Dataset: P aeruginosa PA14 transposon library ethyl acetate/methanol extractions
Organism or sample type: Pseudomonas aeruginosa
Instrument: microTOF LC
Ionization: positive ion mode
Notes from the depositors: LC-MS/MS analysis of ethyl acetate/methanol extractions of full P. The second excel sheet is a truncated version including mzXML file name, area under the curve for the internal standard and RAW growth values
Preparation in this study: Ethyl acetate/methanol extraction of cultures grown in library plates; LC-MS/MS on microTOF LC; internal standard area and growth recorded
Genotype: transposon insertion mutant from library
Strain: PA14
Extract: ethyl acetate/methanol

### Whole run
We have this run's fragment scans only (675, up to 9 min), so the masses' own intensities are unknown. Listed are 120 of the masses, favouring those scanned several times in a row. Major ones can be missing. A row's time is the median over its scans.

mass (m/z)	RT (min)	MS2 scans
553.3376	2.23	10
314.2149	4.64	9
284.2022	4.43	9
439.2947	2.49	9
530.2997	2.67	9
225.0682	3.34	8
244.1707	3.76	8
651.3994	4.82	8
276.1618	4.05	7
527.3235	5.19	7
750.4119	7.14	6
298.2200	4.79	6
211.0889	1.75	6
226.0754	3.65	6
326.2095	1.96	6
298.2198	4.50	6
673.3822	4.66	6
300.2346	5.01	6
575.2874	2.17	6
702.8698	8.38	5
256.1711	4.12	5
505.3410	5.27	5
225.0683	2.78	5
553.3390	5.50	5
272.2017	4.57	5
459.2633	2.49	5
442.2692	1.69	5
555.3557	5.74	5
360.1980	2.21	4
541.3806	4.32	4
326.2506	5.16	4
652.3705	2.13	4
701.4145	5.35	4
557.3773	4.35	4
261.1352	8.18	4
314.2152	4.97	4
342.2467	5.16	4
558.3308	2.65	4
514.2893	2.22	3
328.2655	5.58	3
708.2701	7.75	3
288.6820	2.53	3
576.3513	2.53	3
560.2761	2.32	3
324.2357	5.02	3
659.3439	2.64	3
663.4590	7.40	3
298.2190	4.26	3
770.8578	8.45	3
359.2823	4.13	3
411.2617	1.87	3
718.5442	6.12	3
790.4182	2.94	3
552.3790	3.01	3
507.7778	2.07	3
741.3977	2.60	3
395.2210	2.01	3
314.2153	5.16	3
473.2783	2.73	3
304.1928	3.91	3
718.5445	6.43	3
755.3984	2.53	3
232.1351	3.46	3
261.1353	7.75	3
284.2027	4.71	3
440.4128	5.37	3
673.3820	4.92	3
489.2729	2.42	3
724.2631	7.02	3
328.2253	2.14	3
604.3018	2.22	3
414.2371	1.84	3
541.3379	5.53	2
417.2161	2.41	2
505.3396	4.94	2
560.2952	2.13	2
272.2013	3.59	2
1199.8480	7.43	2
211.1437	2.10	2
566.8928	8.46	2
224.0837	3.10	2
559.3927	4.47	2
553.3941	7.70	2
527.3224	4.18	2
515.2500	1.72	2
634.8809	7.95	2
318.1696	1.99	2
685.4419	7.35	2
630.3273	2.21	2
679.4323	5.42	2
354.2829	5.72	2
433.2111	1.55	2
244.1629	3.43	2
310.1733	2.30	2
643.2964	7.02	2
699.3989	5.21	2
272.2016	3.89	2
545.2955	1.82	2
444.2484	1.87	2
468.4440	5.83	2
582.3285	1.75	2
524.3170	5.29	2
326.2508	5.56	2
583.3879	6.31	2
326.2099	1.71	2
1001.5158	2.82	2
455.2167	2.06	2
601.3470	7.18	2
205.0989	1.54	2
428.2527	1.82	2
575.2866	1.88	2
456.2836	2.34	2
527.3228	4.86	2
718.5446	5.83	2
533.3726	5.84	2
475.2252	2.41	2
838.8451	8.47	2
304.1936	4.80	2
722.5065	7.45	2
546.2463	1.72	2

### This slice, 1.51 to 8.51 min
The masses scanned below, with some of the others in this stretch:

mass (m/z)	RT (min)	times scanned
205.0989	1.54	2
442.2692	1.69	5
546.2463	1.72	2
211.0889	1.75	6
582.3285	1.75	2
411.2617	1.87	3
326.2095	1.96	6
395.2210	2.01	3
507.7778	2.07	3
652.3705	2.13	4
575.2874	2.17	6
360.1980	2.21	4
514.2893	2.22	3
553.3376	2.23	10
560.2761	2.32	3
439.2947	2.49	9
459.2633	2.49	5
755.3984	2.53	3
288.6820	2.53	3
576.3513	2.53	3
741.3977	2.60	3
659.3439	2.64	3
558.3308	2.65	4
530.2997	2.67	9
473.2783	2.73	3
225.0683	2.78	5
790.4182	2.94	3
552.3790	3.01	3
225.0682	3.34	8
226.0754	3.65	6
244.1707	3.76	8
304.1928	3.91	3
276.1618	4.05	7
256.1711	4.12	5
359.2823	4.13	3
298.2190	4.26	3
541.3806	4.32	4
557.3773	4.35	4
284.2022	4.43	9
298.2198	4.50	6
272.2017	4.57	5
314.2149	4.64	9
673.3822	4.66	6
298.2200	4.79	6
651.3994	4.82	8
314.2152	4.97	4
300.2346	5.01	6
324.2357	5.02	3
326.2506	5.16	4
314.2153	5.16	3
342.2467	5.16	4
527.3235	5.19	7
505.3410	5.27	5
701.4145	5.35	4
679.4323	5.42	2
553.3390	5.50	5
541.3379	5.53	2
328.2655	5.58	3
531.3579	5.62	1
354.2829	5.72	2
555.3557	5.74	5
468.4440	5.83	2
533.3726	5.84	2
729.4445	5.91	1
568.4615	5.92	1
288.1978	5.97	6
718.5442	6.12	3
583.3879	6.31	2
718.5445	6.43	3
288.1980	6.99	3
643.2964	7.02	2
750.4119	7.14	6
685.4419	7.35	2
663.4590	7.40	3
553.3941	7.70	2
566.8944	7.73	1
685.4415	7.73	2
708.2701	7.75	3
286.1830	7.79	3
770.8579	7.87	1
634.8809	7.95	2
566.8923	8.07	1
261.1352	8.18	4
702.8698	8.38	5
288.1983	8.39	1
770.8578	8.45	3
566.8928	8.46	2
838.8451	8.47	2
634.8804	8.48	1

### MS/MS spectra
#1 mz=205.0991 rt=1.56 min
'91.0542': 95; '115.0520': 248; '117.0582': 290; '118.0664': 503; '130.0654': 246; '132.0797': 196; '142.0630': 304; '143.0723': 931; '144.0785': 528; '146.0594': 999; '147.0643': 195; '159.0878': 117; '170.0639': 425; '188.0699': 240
[M+H]+ of C11H12N2O2, probably Tryptophan, NC(Cc1c[nH]c2ccccc12)C(=O)O. Class: Indoles and derivatives.
Candidates for C11H12N2O2 [M+H]+, with the chance of each: Tryptophan, NC(Cc1c[nH]c2ccccc12)C(=O)O (71%) | something else (29%)
Peak assignments: 188.0699 = C11H10NO2+ loss of NH3 | 146.0594 = C9H8NO+ loss of C2H5NO | 132.0797 = C9H10N+ (*Cc1c[nH]c2ccccc12) | 130.0654 = C9H8N+ indolylmethyl (quinolinium) | 118.0664 = C8H8N+ (*c1c[nH]c2ccccc12) | 115.0520 = C4H7N2O2+ loss of C7H6 | 91.0542 = C7H7+

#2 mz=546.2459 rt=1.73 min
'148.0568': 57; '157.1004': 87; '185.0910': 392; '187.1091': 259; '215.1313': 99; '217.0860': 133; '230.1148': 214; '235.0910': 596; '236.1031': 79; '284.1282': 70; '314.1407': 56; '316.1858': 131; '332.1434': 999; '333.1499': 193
C22H36N5O11+; most likely C22H35N5O11 as [M+H]+. No structure assigned. Class: Polypeptides. This scan alone may not settle the call.
Candidates for C22H35N5O11 [M+H]+, with the chance of each: CC(C)C(NC(=O)C(N)CC(=O)O)C(=O)N1CCCC1C(=O)NC(CO)C(=O)NC(CCC(=O)O)C(=O)O (in silico) (17%) | something else (83%)
Peak assignments: 333.1499 = C10H25N2O10+ | 314.1407 = C11H24NO9+ | 284.1282 = C17H18NO3+ | 236.1031 = C11H14N3O3+ | 235.0910 = C8H15N2O6+ | 217.0860 = C13H13O3+ | 187.1091 = C8H15N2O3+ | 185.0910 = C8H13N2O3+ | 157.1004 = C12H13+

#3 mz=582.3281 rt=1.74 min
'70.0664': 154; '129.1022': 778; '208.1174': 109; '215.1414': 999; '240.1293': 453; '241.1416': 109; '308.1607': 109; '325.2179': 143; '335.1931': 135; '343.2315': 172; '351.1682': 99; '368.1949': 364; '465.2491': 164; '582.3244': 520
C26H44N7O8+; most likely C26H43N7O8 as [M+H]+. No structure assigned. Class: Polypeptides. This scan alone may not settle the call.
Candidates for C26H43N7O8 [M+H]+, with the chance of each: CC(C)C(NC(=O)C1CCCN1C(=O)C(CCCCN)NC(=O)C(CCC(N)=O)NC(=O)C1CCC(=O)N1)C(=O)O (in silico) (14%) | something else (86%)
Peak assignments: 582.3244 = precursor | 368.1949 = C16H26N5O5+ | 351.1682 = C16H23N4O5+ | 240.1293 = C6H18N5O5+ | 129.1022 = C6H13N2O+ | 70.0664 = C4H8N+

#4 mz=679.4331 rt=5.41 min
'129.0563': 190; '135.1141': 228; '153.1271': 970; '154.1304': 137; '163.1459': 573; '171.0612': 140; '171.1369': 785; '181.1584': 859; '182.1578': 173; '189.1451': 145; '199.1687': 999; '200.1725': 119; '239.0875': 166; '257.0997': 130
[M+H]+ of C34H62O13; a weak lead is CCCCCCCCCC(CC(=O)OC(CCCCCCC)CC(=O)O)OC1OC(C)C(O)C(O)C1OC1OC(C)C(O)C(O)C1O or something close to it. Class: Fatty Acyls.
Candidates for C34H62O13 [M+H]+, with the chance of each: CCCCCCCCCC(CC(=O)OC(CCCCCCC)CC(=O)O)OC1OC(C)C(O)C(O)C1OC1OC(C)C(O)C(O)C1O (18%) | CCCCCCCCCC(CC(=O)O)OC(=O)CC(CCCCCCC)OC1OC(C)C(O)C(O)C1OC1OC(C)C(O)C(O)C1O (14%) | something else (68%)
Peak assignments: 257.0997 = C12H17O6+ | 239.0875 = C19H11+ | 199.1687 = C12H23O2+ | 181.1584 = C12H21O+ | 171.1369 = C10H19O2+ | 153.1271 = C10H17O+ | 129.0563 = C6H9O3+

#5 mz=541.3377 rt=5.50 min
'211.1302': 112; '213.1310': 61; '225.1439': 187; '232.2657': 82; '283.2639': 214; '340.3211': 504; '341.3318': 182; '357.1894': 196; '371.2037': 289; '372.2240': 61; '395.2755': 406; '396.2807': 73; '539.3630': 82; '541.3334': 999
C27H50NaO9+; most likely C27H50O9 as [M+Na]+. No structure assigned. Class: Fatty Acyls. This scan alone may not settle the call.
Candidates for C27H50O9 [M+Na]+, with the chance of each: CCCCCCCCC(CC(=O)OC(CCCCCCC)CC(=O)O)OC1OC(C)C(O)C(O)C1O (6%) | CCCCCCCCC(CC(=O)O)OC(=O)CC(CCCCCCC)OC1OC(C)C(O)C(O)C1O (in silico) (5%) | something else (89%)
Peak assignments: 541.3334 = precursor | 395.2755 = C21H40NaO5+ | 283.2639 = C18H35O2+ | 225.1439 = C11H22NaO3+ | 211.1302 = C10H20NaO3+

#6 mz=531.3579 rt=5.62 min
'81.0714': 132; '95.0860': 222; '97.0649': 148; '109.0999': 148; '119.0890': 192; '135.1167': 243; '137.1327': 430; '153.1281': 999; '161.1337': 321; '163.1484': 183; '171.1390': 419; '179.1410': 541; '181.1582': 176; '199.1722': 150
C28H51O9+; most likely C28H50O9 as [M+H]+. No structure assigned. Class: Fatty Acyls.
Peak assignments: 181.1582 = C12H21O+ | 179.1410 = C12H19O+ | 171.1390 = C10H19O2+ | 163.1484 = C12H19+ | 161.1337 = C12H17+ | 153.1281 = C10H17O+ | 137.1327 = C10H17+ | 135.1167 = C10H15+ | 109.0999 = C8H13+ | 97.0649 = C6H9O+ | 95.0860 = C7H11+ | 81.0714 = C6H9+

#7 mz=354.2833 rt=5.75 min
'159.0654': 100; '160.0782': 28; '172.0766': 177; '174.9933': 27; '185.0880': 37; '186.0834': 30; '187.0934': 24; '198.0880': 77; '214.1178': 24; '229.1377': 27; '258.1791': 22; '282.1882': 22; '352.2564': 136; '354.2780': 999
Tentative composition C24H36NO+. This scan alone may not settle the call.

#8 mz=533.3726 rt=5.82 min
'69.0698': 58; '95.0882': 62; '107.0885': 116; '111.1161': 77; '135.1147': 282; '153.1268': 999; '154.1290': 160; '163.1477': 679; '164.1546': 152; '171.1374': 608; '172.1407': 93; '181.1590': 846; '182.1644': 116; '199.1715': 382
[M+H]+ of C28H52O9; a weak lead is CCCCCCCCCC(CC(=O)OC(CCCCCCC)CC(=O)O)OC1OC(C)C(O)C(O)C1O or something close to it. Class: Fatty Acyls.
Candidates for C28H52O9 [M+H]+, with the chance of each: CCCCCCCCCC(CC(=O)OC(CCCCCCC)CC(=O)O)OC1OC(C)C(O)C(O)C1O (26%) | CCCCCCCCCC(CC(=O)O)OC(=O)CC(CCCCCCC)OC1OC(C)C(O)C(O)C1O (18%) | something else (56%)
Peak assignments: 199.1715 = C12H23O2+ | 181.1590 = C12H21O+ | 171.1374 = C10H19O2+ | 163.1477 = C12H19+ | 153.1268 = C10H17O+ | 111.1161 = C8H15+ | 69.0698 = C5H9+

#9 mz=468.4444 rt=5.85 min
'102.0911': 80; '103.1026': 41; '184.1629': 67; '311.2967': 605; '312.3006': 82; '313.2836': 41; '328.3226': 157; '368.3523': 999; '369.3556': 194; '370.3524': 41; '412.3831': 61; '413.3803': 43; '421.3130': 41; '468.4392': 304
[M+H]+ of C29H57NO3; a weak lead is CCCCCCCCCCCCCCCCCC(=O)OCCN1C(C)(C)CC(O)CC1(C)C or something close to it.
Peak assignments: 468.4392 = precursor | 412.3831 = C25H50NO3+ loss of C4H8 | 368.3523 = C23H46NO2+ | 328.3226 = C20H42NO2+ | 311.2967 = C20H39O2+ | 102.0911 = C5H12NO+

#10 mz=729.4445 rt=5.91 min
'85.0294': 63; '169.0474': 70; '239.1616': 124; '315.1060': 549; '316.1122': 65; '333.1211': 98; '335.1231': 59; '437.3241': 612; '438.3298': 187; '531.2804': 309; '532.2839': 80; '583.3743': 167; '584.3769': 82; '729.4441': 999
C36H66NaO13+; most likely C36H66O13 as [M+Na]+. No structure assigned. Class: Fatty Acyls.
Candidates for C36H66O13 [M+Na]+, with the chance of each: CCCCCCCCCC(CC(=O)O)OC(=O)CC(CCCCCCCCC)OC1OC(C)C(O)C(O)C1OC1OC(C)C(O)C(O)C1O (48%) | something else (52%)
Peak assignments: 729.4441 = precursor | 583.3743 = C28H55O12+ | 169.0474 = C6H10NaO4+ | 85.0294 = C4H5O2+

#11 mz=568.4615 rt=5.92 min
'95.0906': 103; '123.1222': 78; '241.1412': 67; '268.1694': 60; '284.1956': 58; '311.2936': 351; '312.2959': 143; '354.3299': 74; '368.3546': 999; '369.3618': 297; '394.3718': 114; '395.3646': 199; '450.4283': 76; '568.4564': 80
C33H62NO6+; most likely C33H61NO6 as [M+H]+. No structure assigned.
Candidates for C33H61NO6 [M+H]+, with the chance of each: CCCCCCCCCCCCCCCCCC(=O)OCCN1C(C)(C)CC(OC(=O)CCC(=O)O)CC1(C)C (in silico) (22%) | something else (78%)
Peak assignments: 568.4564 = precursor | 450.4283 = C29H56NO2+ | 394.3718 = C25H48NO2+ | 368.3546 = C23H46NO2+ | 311.2936 = C20H39O2+ | 268.1694 = C18H22NO+ | 241.1412 = C13H21O4+

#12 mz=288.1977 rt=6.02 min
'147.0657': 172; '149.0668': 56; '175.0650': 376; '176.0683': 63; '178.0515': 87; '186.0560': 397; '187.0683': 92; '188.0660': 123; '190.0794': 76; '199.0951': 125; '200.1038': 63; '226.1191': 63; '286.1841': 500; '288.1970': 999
Tentative composition C18H26NO2+. This scan alone may not settle the call. Much of the strong signal is not assigned to this ion.

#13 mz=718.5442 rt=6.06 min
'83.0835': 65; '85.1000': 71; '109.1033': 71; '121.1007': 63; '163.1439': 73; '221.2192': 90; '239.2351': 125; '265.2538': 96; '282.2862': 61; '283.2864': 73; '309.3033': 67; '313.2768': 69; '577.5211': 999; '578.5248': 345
C39H77NO8P+; most likely C39H76NO8P as [M+H]+. No structure assigned. This scan alone may not settle the call.
Peak assignments: 577.5211 = C37H69O4+ | 265.2538 = C18H33O+ | 239.2351 = C16H31O+ | 121.1007 = C9H13+ | 85.1000 = C6H13+

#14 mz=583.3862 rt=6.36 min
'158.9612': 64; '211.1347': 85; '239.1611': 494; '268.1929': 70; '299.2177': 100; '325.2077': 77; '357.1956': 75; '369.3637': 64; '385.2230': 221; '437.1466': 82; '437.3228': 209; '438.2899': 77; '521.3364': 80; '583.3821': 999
C30H56NaO9+; most likely C30H56O9 as [M+Na]+. No structure assigned. This scan alone may not settle the call.
Candidates for C30H56O9 [M+Na]+, with the chance of each: CCCCCCCCCC(CC(=O)O)OC(=O)CC(CCCCCCCCC)OC1OC(C)C(O)C(O)C1O (45%) | something else (55%)
Peak assignments: 583.3821 = precursor | 437.3228 = C24H46NaO5+ | 299.2177 = C15H32NaO4+ | 239.1611 = C12H24NaO3+ | 211.1347 = C12H19O3+

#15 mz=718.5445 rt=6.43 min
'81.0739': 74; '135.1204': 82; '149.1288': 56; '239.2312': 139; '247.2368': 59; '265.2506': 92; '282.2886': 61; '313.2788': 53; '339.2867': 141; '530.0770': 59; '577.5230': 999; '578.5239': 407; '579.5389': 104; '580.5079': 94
C39H77NO8P+; most likely C39H76NO8P as [M+H]+. No structure assigned. Class: Glycerophospholipids.
Peak assignments: 580.5079 = C32H71NO5P+ | 579.5389 = C37H71O4+ | 577.5230 = C37H69O4+ | 339.2867 = C21H39O3+ | 265.2506 = C18H33O+

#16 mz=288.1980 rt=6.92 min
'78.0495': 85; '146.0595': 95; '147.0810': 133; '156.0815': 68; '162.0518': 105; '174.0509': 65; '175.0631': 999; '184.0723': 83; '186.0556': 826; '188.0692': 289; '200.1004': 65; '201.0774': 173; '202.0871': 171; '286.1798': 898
Reads as calcium adduct ion (CaC17H30N+).

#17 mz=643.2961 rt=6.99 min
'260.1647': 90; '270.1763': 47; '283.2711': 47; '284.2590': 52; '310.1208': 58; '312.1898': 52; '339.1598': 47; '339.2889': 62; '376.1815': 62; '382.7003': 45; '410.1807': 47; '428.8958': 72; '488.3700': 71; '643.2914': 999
Tentative composition C33H50NaO7P2+. Another ion of the same compound would help confirm this.

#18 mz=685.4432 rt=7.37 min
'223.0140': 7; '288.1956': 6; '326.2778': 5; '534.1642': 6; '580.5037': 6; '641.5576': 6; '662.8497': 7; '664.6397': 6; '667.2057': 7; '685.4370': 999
The ion is C42H63NaO4P+. Another ion of the same compound would help confirm this.

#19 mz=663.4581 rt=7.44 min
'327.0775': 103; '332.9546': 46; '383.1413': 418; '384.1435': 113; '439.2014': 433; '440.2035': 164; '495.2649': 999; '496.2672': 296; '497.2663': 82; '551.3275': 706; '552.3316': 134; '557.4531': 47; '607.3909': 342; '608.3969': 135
Tentative composition C42H64O4P+. This scan alone may not settle the call.
Candidates for C42H63O4P [M+H]+, with the chance of each: Tris(2,4-di-tert-butylphenyl)phosphate, CC(C)(C)c1ccc(OP(=O)(Oc2ccc(C(C)(C)C)cc2C(C)(C)C)Oc2ccc(C(C)(C)C)cc2C(C)(C)C)c(C(C)(C)C)c1 (26%) | tris(2,5-ditert-butylphenyl) phosphate, CC(C)(C)c1ccc(C(C)(C)C)c(OP(=O)(Oc2cc(C(C)(C)C)ccc2C(C)(C)C)Oc2cc(C(C)(C)C)ccc2C(C)(C)C)c1 (4%) | tris(2,3-ditert-butylphenyl) phosphate, CC(C)(C)c1cccc(OP(=O)(Oc2cccc(C(C)(C)C)c2C(C)(C)C)Oc2cccc(C(C)(C)C)c2C(C)(C)C)c1C(C)(C)C (3%) | something else (67%)
Peak assignments: 607.3909 = C38H56O4P+ loss of C4H8 | 551.3275 = C34H48O4P+ | 495.2649 = C30H40O4P+ | 439.2014 = C26H32O4P+ | 383.1413 = C22H24O4P+

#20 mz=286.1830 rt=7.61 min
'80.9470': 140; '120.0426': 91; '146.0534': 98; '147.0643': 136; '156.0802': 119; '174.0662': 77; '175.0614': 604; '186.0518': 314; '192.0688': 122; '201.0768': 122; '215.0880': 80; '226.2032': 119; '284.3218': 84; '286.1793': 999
Tentative composition C18H24NO2+. This scan alone may not settle the call.

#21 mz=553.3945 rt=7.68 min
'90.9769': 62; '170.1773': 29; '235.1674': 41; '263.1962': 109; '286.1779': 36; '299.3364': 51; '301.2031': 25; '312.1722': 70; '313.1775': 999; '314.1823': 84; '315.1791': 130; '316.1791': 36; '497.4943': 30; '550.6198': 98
Tentative composition C30H58NaO5S+. This scan alone may not settle the call.
Candidates for C30H58O5S [M+Na]+, with the chance of each: Didodecyl 3,3'-sulphinylbispropionate, CCCCCCCCCCCCOC(=O)CC[S+]([O-])CCC(=O)OCCCCCCCCCCCC (24%) | something else (76%)
Peak assignments: 313.1775 = C15H30NaO3S+ | 263.1962 = C15H28NaO2+

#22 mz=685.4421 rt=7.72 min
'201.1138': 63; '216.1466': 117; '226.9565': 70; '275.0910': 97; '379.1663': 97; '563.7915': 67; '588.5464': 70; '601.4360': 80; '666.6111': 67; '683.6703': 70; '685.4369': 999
Tentative composition C42H63NaO4P+. Another ion of the same compound would help confirm this.

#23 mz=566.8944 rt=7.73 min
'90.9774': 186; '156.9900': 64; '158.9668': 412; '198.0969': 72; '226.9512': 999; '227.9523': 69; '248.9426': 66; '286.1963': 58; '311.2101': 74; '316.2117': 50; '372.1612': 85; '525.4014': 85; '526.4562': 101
Likely inorganic or metal-containing ion.

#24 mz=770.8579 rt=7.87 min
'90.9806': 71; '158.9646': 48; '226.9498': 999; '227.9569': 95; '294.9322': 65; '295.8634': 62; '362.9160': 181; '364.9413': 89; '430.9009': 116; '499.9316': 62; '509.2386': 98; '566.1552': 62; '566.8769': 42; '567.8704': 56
Reads as salt cluster ion (C11H7O18F6Na10+). This scan alone may not settle the call.

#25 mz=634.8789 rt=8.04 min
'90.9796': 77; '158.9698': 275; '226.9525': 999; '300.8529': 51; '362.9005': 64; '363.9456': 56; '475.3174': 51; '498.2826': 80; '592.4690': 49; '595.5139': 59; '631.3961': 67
Likely salt cluster ion. This scan alone may not settle the call.

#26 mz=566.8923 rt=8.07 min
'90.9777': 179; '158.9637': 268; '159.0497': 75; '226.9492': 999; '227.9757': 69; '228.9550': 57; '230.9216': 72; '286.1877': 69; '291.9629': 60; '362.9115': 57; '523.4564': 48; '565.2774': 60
Likely salt cluster ion.

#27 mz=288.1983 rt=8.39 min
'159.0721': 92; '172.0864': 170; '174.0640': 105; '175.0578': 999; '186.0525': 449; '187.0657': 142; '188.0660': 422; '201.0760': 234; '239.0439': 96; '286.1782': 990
Tentative composition C18H26NO2+. This scan alone may not settle the call.

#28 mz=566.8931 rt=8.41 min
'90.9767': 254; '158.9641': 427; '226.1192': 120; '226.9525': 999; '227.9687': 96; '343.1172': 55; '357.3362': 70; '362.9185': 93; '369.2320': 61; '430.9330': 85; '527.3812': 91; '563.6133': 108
Likely salt cluster ion.

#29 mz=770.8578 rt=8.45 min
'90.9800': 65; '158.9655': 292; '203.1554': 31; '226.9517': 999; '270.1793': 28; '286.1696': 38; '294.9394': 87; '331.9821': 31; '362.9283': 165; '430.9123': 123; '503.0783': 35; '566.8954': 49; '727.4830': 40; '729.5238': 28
Reads as salt cluster ion (C11H7O18F6Na10+). This scan alone may not settle the call.

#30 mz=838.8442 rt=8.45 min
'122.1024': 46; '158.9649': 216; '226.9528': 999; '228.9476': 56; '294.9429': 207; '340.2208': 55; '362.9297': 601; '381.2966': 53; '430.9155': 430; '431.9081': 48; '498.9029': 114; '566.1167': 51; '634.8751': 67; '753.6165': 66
Likely salt cluster ion.

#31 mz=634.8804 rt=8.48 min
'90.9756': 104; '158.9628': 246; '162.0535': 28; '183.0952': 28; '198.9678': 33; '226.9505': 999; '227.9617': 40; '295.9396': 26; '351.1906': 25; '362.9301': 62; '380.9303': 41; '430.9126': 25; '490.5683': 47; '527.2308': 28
Likely salt cluster ion.

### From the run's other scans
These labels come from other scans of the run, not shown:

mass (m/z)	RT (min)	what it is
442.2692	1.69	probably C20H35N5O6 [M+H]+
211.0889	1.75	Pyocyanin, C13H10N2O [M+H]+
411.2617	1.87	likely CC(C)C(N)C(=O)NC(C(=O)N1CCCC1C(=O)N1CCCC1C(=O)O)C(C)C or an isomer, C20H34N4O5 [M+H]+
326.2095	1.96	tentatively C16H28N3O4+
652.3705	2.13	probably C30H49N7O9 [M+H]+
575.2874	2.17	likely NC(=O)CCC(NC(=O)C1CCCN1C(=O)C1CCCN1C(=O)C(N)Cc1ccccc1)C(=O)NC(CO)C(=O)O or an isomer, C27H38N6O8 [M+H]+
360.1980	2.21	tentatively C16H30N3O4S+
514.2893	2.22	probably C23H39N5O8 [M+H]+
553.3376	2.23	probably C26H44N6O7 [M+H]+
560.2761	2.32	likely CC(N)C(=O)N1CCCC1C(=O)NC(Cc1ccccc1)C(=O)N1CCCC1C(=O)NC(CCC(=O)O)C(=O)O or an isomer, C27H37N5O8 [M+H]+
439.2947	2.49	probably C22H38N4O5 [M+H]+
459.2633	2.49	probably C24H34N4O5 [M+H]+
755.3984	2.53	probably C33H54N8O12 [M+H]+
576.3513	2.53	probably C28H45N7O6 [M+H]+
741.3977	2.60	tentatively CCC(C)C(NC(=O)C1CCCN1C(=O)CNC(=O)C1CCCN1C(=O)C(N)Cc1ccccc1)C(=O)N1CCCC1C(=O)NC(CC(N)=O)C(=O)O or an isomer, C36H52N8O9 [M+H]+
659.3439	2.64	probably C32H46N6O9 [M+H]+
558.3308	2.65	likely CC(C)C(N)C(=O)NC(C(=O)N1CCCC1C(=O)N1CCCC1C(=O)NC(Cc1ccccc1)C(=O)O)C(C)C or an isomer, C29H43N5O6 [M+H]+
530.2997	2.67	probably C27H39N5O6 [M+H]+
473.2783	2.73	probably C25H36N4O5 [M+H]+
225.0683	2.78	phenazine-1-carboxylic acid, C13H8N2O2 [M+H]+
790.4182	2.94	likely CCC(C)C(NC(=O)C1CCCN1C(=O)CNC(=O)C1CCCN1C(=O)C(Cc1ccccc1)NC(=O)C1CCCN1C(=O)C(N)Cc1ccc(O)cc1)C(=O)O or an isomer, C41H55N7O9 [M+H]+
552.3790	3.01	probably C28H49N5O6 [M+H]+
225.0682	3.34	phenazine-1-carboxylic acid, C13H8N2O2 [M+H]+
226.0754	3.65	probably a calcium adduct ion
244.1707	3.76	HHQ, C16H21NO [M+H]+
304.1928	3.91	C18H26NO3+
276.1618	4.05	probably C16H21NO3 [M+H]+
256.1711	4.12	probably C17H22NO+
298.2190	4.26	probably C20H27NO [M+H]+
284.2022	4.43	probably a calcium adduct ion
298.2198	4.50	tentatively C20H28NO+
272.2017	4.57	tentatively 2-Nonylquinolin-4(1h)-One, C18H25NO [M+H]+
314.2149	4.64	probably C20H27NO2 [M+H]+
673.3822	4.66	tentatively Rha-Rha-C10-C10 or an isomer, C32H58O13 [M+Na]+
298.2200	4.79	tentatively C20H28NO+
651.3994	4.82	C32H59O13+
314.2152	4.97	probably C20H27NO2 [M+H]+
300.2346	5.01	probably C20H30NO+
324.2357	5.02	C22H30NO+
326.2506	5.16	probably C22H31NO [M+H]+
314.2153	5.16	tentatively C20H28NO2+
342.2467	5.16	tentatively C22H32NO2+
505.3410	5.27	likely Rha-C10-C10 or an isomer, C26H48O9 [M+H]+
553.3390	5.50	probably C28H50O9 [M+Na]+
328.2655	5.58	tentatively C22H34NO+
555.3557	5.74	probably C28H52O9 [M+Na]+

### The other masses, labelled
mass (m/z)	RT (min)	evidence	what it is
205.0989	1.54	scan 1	likely Tryptophan, C11H12N2O2 [M+H]+
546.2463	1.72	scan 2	probably C22H35N5O11 [M+H]+
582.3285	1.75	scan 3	probably C26H43N7O8 [M+H]+
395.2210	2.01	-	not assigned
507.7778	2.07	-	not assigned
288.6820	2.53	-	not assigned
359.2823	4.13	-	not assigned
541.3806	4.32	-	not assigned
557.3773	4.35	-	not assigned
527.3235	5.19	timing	probably [M+Na]+ of the molecule that gives 505.3410 (likely Rha-C10-C10 or an isomer)
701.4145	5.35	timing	probably [M+Na]+ of the molecule that gives 679.4323 (C34H62O13)
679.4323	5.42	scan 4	tentatively CCCCCCCCCC(CC(=O)OC(CCCCCCC)CC(=O)O)OC1OC(C)C(O)C(O)C1OC1OC(C)C(O)C(O)C1O or an isomer, C34H62O13 [M+H]+
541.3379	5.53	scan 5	probably C27H50O9 [M+Na]+
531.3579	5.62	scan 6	probably C28H50O9 [M+H]+
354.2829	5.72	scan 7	tentatively C24H36NO+
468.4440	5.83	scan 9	tentatively CCCCCCCCCCCCCCCCCC(=O)OCCN1C(C)(C)CC(O)CC1(C)C or an isomer, C29H57NO3 [M+H]+, usually a lab contaminant
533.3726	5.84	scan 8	tentatively CCCCCCCCCC(CC(=O)OC(CCCCCCC)CC(=O)O)OC1OC(C)C(O)C(O)C1O or an isomer, C28H52O9 [M+H]+
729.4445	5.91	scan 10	probably C36H66O13 [M+Na]+
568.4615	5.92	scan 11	probably C33H61NO6 [M+H]+
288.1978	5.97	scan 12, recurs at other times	tentatively C18H26NO2+ (the spectrum may be mixed) (perhaps background, or a peak's tail)
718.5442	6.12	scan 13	probably C39H76NO8P [M+H]+
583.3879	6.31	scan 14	probably C30H56O9 [M+Na]+
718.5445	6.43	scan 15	probably C39H76NO8P [M+H]+
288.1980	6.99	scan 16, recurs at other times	probably a calcium adduct ion (perhaps background, or a peak's tail)
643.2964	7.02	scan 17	tentatively C33H50NaO7P2+
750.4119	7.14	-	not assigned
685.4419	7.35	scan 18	probably C42H63NaO4P+
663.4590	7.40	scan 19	tentatively C42H64O4P+
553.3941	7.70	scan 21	tentatively C30H58NaO5S+
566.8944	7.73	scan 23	probably an inorganic or metal-containing ion
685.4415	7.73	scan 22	tentatively C42H63NaO4P+
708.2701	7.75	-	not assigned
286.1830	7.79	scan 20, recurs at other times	tentatively C18H24NO2+ (perhaps background, or a peak's tail)
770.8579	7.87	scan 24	probably a salt cluster ion
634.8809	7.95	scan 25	probably a salt cluster ion
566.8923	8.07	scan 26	probably a salt cluster ion
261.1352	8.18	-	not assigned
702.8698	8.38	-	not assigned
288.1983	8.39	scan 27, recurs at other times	tentatively C18H26NO2+ (perhaps background, or a peak's tail)
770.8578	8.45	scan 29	probably a salt cluster ion
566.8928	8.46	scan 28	probably a salt cluster ion
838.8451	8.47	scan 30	probably a salt cluster ion
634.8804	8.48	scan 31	probably a salt cluster ion

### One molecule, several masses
- At 5.27 min, 2 masses probably come from one molecule, likely Rha-C10-C10 or an isomer (C26H48O9): 505.3410 [M+H]+ and 527.3235 [M+Na]+.
- At 5.42 min, 2 masses probably come from one molecule, tentatively CCCCCCCCCC(CC(=O)OC(CCCCCCC)CC(=O)O)OC1OC(C)C(O)C(O)C1OC1OC(C)C(O)C(O)C1O or an isomer (C34H62O13): 679.4323 [M+H]+ and 701.4145 [M+Na]+.